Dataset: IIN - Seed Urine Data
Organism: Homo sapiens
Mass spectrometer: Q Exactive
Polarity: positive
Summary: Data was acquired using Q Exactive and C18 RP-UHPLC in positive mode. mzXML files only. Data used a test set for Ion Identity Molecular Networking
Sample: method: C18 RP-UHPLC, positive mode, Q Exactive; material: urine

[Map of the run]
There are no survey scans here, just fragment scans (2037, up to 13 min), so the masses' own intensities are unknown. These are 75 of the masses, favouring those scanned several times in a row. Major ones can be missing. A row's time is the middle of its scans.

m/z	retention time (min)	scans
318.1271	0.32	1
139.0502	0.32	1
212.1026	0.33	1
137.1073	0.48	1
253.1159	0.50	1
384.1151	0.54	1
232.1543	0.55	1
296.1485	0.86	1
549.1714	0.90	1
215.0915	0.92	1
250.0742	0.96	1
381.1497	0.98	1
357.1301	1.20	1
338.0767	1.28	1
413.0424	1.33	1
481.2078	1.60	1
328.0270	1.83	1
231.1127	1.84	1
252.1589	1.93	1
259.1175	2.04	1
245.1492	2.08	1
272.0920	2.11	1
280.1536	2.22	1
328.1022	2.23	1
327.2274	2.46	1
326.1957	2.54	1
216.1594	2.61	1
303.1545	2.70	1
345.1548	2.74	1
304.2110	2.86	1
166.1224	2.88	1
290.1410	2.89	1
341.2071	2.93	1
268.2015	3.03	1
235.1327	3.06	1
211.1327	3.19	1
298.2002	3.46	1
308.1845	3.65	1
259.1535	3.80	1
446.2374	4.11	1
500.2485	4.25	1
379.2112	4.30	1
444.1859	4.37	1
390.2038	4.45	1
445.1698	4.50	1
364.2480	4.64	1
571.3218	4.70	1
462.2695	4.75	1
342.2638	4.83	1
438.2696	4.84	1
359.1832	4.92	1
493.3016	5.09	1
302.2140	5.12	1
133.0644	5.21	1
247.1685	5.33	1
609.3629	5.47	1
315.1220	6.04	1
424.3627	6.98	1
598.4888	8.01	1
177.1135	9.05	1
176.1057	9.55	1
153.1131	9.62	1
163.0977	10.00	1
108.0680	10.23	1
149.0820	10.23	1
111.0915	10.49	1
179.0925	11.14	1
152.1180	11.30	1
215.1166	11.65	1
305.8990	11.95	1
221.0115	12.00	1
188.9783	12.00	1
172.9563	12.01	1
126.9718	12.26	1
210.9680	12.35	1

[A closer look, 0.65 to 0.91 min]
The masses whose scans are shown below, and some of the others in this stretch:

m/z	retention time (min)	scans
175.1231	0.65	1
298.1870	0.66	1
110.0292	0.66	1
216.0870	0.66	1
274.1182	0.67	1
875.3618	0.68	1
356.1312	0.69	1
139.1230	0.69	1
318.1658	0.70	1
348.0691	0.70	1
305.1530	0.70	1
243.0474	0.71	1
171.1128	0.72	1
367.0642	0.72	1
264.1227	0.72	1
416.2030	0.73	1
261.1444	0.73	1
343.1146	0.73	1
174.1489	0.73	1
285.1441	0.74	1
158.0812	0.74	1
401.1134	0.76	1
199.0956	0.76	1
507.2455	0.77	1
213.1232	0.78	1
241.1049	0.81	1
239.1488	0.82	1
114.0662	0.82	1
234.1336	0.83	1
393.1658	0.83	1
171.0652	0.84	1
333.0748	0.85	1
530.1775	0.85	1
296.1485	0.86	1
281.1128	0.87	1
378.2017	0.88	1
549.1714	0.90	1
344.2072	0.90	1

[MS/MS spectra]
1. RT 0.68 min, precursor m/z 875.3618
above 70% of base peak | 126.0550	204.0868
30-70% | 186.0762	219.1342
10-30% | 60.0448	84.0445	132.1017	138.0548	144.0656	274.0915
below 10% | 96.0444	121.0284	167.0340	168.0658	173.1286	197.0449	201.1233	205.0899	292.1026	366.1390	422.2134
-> Best ion formula, uncertain: C34H59N4O22+.
Annotated peaks:
  60.0448 C2H6NO+
  84.0445 C4H6NO+
  121.0284 C7H5O2+
  126.0550 C6H8NO2+
  132.1017 C6H14NO2+
  138.0548 C7H8NO2+
  144.0656 C6H10NO3+
  167.0340 C8H7O4+
  168.0658 C8H10NO3+
  173.1286 C8H17N2O2+
  186.0762 C8H12NO4+
  201.1233 C9H17N2O3+
  204.0868 C8H14NO5+
  219.1342 C9H19N2O4+
  274.0915 C11H16NO7+
  292.1026 C11H18NO8+
  366.1390 C14H24NO10+

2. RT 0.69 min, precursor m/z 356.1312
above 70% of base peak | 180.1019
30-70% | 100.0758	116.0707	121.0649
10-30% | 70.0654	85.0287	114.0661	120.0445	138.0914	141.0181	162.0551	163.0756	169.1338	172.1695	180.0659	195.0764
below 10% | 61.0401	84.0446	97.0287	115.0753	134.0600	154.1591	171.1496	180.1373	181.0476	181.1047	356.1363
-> C16H22NO8+; most likely C16H21NO8 as [M+H]+. No structure assigned.
Annotated peaks:
  70.0654 C4H8N+
  84.0446 C4H6NO+
  85.0287 C4H5O2+
  97.0287 C5H5O2+
  100.0758 C5H10NO+
  115.0753 C6H11O2+
  116.0707 C5H10NO2+
  120.0445 C7H6NO+
  121.0649 C8H9O+
  134.0600 C8H8NO+
  138.0914 C8H12NO+
  141.0181 C6H5O4+
  162.0551 C9H8NO2+
  163.0756 C10H11O2+
  180.0659 C9H10NO3+
  180.1019 C10H14NO2+
  180.1373 C11H18NO+
  356.1363 C16H22NO8+ precursor

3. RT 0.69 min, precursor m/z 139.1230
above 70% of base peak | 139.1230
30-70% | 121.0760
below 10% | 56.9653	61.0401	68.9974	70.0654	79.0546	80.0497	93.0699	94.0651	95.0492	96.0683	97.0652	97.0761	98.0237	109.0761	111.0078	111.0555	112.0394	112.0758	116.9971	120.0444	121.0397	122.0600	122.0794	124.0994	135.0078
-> Best ion formula, uncertain: C8H15N2+. This spectrum alone may not be enough to confirm it.

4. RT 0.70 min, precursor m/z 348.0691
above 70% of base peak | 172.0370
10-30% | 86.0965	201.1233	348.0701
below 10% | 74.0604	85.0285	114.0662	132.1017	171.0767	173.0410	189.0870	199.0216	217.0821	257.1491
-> C14H15NNaO8+; most likely C14H15NO8 as [M+Na]+. No structure assigned. Class: Organooxygen compounds.
Annotated peaks:
  85.0285 C4H5O2+
  172.0370 C8H7NNaO2+
  348.0701 C14H15NNaO8+ precursor
Possible structures for C14H15NO8 [M+Na]+ (probability):
  Dihyroxy-1H-indole glucuronide I, O=C(O)C1OC(Oc2cc3[nH]ccc3cc2O)C(O)C(O)C1O (8%)
  O=C1Nc2ccccc2C1OC1OC(C(=O)O)C(O)C(O)C1O (in silico) (5%)
  other (87%)

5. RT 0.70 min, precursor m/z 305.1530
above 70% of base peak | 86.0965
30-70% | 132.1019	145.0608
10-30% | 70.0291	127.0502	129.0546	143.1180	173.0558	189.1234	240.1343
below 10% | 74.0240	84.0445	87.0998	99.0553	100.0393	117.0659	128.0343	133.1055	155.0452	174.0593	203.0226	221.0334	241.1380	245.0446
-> Ranked ion formulas (unconfirmed): C13H25N2O4S+, score 0.37. By mass alone: 173.0558 C6H9N2O4+, 145.0608 C5H9N2O3+, 143.1180 C7H15N2O+, 132.1019 C6H14NO2+, 129.0546 C6H9O3+, 127.0502 C5H7N2O2+, 100.0393 C4H6NO2+, 99.0553 C4H7N2O+, 86.0965 C5H12N+, 84.0445 C4H6NO+, 74.0240 C2H4NO2+, 70.0291 C3H4NO+. Commonly read as 86.0965 (leucine or isoleucine immonium), though other structures fit.

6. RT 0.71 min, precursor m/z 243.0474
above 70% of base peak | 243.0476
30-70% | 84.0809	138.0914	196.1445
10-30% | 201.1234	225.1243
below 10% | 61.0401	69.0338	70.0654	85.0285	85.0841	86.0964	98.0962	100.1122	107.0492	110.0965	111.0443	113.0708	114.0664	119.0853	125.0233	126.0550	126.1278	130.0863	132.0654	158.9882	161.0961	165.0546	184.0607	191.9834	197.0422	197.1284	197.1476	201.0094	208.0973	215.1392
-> Neutral losses: CH2O2 to 197.0422. By mass alone: 111.0443 C6H7O2+, 85.0285 C4H5O2+, 69.0338 C4H5O+.

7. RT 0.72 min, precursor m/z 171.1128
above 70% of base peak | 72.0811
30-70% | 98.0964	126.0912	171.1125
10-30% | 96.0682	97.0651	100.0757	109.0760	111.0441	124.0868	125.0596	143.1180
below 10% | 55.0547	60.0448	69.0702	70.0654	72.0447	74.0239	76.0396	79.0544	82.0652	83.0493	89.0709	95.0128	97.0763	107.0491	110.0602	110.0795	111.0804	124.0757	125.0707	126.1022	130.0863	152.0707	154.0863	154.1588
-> C8H15N2O2+; most likely C8H14N2O2 as [M+H]+. No structure assigned.
Annotated peaks:
  55.0547 C4H7+
  69.0702 C5H9+
  70.0654 C4H8N+
  72.0447 C3H6NO+ (loss of C5H9NO)
  72.0811 C4H10N+ (loss of C4H5NO2)
  74.0239 C2H4NO2+ (loss of C6H11N)
  79.0544 C6H7+ (loss of C2H8N2O2)
  89.0709 C3H9N2O+ (loss of C5H6O)
  97.0651 C6H9O+ (loss of C2H6N2O)
  97.0763 C5H9N2+ (loss of C3H6O2)
  98.0964 C6H12N+ (loss of C2H3NO2)
  100.0757 C5H10NO+ (loss of C3H5NO)
  107.0491 C7H7O+
  109.0760 C6H9N2+ (loss of C2H6O2)
  110.0602 C6H8NO+ (loss of C2H7NO)
  111.0441 C6H7O2+ (loss of C2H8N2)
  111.0804 C7H11O+ (loss of CH4N2O)
  124.0757 C7H10NO+ (loss of CH5NO)
  125.0596 C7H9O2+ (loss of CH6N2)
  125.0707 C6H9N2O+ (loss of C2H6O)
  126.0912 C7H12NO+ (loss of CH3NO)
  130.0863 C6H12NO2+ (loss of C2H3N)
  143.1180 C7H15N2O+ (loss of CO)
  154.0863 C8H12NO2+ (loss of NH3)
  171.1125 C8H15N2O2+ precursor
Possible structures for C8H14N2O2 [M+H]+ (probability):
  2-methyl-5-propan-2-yl-2,5-dihydropyrazine-3,6-diol, CC1N=C(O)C(C(C)C)N=C1O (38%)
  other (62%)

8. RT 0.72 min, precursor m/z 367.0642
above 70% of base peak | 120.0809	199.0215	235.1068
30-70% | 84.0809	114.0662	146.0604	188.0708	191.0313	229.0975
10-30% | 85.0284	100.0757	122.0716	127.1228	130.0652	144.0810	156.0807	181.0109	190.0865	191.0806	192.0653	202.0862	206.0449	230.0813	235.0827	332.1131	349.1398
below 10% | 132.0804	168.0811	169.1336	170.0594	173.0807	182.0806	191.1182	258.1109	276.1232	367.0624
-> Neutral losses: C6H8O6 to 191.0313. By mass alone: 156.0807 C11H10N+, 144.0810 C10H10N+, 130.0652 C9H8N+, 127.1228 C7H15N2+, 120.0809 C8H10N+, 114.0662 C4H8N3O+, 100.0757 C5H10NO+, 85.0284 C4H5O2+, 84.0809 C5H10N+. Commonly read as 130.0652 (indole methylene), 120.0809 (phenylalanine immonium), 84.0809 (lysine or pipecolate immonium), though other structures fit.

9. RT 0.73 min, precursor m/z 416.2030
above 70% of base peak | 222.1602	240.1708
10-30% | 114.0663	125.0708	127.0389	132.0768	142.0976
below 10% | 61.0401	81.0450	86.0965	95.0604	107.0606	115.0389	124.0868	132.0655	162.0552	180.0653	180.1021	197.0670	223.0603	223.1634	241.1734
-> C18H30N3O8+; most likely C18H29N3O8 as [M+H]+. No structure assigned.
Annotated peaks:
  81.0450 C4H5N2+
  86.0965 C5H12N+
  107.0606 C6H7N2+
  114.0663 C4H8N3O+
  124.0868 C6H10N3+
  125.0708 C6H9N2O+
  127.0389 C6H7O3+
  132.0655 C5H10NO3+
  132.0768 C4H10N3O2+
  142.0976 C6H12N3O+
  162.0552 C9H8NO2+
  180.0653 C9H10NO3+
  180.1021 C10H14NO2+
  222.1602 C12H20N3O+
  223.0603 C11H11O5+
  240.1708 C12H22N3O2+
Possible structures for C18H29N3O8 [M+H]+ (probability):
  CCCCCC(=O)NC(COC1OC(C(=O)O)C(O)C(O)C1O)Cc1cnc[nH]1 (in silico) (12%)
  other (88%)

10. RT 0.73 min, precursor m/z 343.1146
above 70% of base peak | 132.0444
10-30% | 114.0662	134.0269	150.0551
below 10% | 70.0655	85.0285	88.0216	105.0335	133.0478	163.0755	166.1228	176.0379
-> Comes out with scan 4, and the two masses fit one molecule, C14H15NO8, as [M+Na]+ there and [M+NH4]+ here. That would make the ion C14H19N2O8+.
Annotated peaks:
  85.0285 C4H5O2+
  132.0444 C8H6NO+
  150.0551 C8H8NO2+
  163.0755 C10H11O2+
  166.1228 C10H16NO+
Possible structures for C14H15NO8 [M+NH4]+ (probability):
  O=C1Nc2ccccc2C1OC1OC(C(=O)O)C(O)C(O)C1O (in silico) (15%)
  other (85%)

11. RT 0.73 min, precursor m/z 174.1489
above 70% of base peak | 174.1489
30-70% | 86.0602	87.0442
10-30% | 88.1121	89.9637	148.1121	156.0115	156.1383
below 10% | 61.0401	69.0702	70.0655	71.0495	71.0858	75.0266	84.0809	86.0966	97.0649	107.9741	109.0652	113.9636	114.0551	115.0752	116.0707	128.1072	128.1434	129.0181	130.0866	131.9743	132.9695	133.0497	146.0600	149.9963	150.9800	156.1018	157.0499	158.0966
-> Tentatively 4-(pentylamino)butanoic acid, CCCCCNCCCC(=O)O (C9H19NO2, [M+H]+). Class: Carboxylic acids and derivatives.
Annotated peaks:
  69.0702 C5H9+
  70.0655 C4H8N+
  71.0495 C4H7O+
  71.0858 C5H11+
  84.0809 C5H10N+ (loss of C4H10O2)
  86.0602 C4H8NO+ (loss of C5H12O)
  86.0966 C5H12N+ (loss of C4H8O2)
  87.0442 C4H7O2+ (loss of C5H13N)
  88.1121 C5H14N+ (loss of C4H6O2)
  97.0649 C6H9O+
  115.0752 C6H11O2+ (loss of C3H9N)
  116.0707 C5H10NO2+ (loss of C4H10)
  128.1434 C8H18N+ (loss of CH2O2)
  130.0866 C6H12NO2+ (loss of C3H8)
  156.1383 C9H18NO+ (loss of H2O)
  174.1489 C9H20NO2+ precursor
Possible structures for C9H19NO2 [M+H]+ (probability):
  4-(pentylamino)butanoic acid, CCCCCNCCCC(=O)O (62%)
  other (38%)

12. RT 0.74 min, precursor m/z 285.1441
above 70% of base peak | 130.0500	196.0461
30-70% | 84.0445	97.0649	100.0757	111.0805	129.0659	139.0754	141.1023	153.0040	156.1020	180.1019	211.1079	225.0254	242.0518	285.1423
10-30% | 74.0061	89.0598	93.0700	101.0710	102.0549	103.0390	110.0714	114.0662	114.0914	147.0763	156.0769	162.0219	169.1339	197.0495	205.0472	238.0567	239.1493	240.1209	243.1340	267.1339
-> Neutral losses: H2O to 267.1339, C2H2O to 243.1340, C5H7NO3 to 156.1020. By mass alone: 169.1339 C9H17N2O+, 156.1020 C8H14NO2+, 147.0763 C5H11N2O3+, 141.1023 C7H13N2O+, 130.0500 C5H8NO3+, 129.0659 C5H9N2O2+, 114.0914 C6H12NO+, 114.0662 C4H8N3O+, 111.0805 C7H11O+, 110.0714 C5H8N3+, 103.0390 C4H7O3+, 102.0549 C4H8NO2+, 101.0710 C4H9N2O+, 100.0757 C5H10NO+, 97.0649 C6H9O+, 93.0700 C7H9+, 89.0598 C4H9O2+, 84.0445 C4H6NO+. Commonly read as 110.0714 (histidine immonium), 89.0598 (polyethylene glycol unit), 84.0445 (glutamate or glutamine fragment), though other structures fit.

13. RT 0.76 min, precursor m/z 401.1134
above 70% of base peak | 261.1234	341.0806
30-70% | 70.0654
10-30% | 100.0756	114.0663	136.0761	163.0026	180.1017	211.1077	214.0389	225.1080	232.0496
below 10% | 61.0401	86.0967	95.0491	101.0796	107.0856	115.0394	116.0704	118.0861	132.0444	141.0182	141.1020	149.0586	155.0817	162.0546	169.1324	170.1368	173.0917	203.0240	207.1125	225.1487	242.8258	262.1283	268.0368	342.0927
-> By mass alone: 136.0761 C8H10NO+, 115.0394 C5H7O3+, 114.0663 C4H8N3O+, 100.0756 C5H10NO+, 70.0654 C4H8N+. Commonly read as 136.0761 (tyrosine immonium), 70.0654 (proline immonium), though other structures fit.

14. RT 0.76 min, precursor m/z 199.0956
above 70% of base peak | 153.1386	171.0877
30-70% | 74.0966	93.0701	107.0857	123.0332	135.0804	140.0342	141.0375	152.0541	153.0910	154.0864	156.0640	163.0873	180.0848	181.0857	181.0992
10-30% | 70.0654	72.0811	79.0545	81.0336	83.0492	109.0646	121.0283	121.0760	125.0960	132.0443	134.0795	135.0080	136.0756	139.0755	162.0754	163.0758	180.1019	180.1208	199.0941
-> Neutral losses: 2 H2O to 163.0758, CH2O2 to 153.0910, CH2O2 + H2O to 135.0804, C2H2O3 to 125.0960. By mass alone: 171.0877 C6H11N4O2+, 154.0864 C8H12NO2+, 140.0342 C6H6NO3+, 136.0756 C8H10NO+, 135.0804 C9H11O+, 125.0960 C8H13O+, 121.0760 C7H9N2+, 109.0646 C7H9O+, 107.0857 C8H11+, 93.0701 C7H9+, 83.0492 C5H7O+, 81.0336 C5H5O+, 79.0545 C6H7+, 70.0654 C4H8N+. Commonly read as 136.0756 (tyrosine immonium), 70.0654 (proline immonium), though other structures fit.

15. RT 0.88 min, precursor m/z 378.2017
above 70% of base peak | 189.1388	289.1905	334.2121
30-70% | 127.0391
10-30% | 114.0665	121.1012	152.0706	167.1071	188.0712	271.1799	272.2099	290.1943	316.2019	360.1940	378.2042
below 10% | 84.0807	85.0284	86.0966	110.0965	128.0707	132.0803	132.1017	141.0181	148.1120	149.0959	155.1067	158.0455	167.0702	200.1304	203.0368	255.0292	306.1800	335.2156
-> Ranked ion formulas (unconfirmed): C19H28N3O5+, score 0.89. The first would be C19H27N3O5 as [M+H]+. If C19H28N3O5+: peaks explained: 334.2121 C18H28N3O3+, 316.2019 C18H26N3O2+, 289.1905 C17H25N2O2+, 271.1799 C17H23N2O+, 189.1388 C12H17N2+, 188.0712 C11H10NO2+, 167.1071 C10H15O2+, 167.0702 C9H11O3+, 152.0706 C8H10NO2+, 148.1120 C10H14N+, 141.0181 C6H5O4+, 128.0707 C6H10NO2+, 127.0391 C6H7O3+, 121.1012 C9H13+, 114.0665 C4H8N3O+, 84.0807 C5H10N+. Neutral losses: CO2 to 334.2121.

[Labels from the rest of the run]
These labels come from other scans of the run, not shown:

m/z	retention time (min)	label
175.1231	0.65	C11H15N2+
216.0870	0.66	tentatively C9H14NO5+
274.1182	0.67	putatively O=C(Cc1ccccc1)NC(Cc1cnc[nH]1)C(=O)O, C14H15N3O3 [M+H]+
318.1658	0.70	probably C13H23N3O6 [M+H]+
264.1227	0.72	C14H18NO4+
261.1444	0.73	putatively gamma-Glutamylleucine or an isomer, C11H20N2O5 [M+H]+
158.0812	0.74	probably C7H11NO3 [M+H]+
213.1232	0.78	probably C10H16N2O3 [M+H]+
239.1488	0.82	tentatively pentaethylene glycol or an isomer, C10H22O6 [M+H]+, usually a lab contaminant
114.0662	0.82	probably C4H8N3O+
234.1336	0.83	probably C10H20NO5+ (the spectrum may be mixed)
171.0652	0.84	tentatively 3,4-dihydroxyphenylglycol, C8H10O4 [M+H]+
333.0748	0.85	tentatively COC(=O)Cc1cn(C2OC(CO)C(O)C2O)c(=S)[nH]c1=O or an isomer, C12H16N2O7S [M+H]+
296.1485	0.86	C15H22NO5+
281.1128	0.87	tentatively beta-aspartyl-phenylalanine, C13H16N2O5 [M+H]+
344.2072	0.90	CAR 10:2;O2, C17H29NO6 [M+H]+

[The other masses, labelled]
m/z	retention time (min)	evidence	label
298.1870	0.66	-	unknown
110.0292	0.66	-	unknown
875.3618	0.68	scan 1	tentatively C34H59N4O22+
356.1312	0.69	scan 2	probably C16H21NO8 [M+H]+
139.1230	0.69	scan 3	tentatively C8H15N2+
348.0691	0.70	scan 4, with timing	probably [M+Na]+ of the molecule that gives 343.1146 (C14H15NO8)
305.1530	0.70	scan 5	unknown
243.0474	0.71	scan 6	unknown
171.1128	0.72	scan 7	probably C8H14N2O2 [M+H]+
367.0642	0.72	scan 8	unknown
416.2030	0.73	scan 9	probably C18H29N3O8 [M+H]+
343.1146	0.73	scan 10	probably C14H15NO8 [M+NH4]+
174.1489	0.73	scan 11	tentatively 4-(pentylamino)butanoic acid, C9H19NO2 [M+H]+
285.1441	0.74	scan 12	unknown
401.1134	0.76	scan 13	unknown
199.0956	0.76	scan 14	unknown
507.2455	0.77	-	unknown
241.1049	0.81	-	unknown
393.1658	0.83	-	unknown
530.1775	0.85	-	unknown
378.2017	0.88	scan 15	unknown
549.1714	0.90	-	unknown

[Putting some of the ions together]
- At 0.73 min, 2 masses probably come from one molecule, C14H15NO8: 343.1146 [M+NH4]+ and 348.0691 [M+Na]+.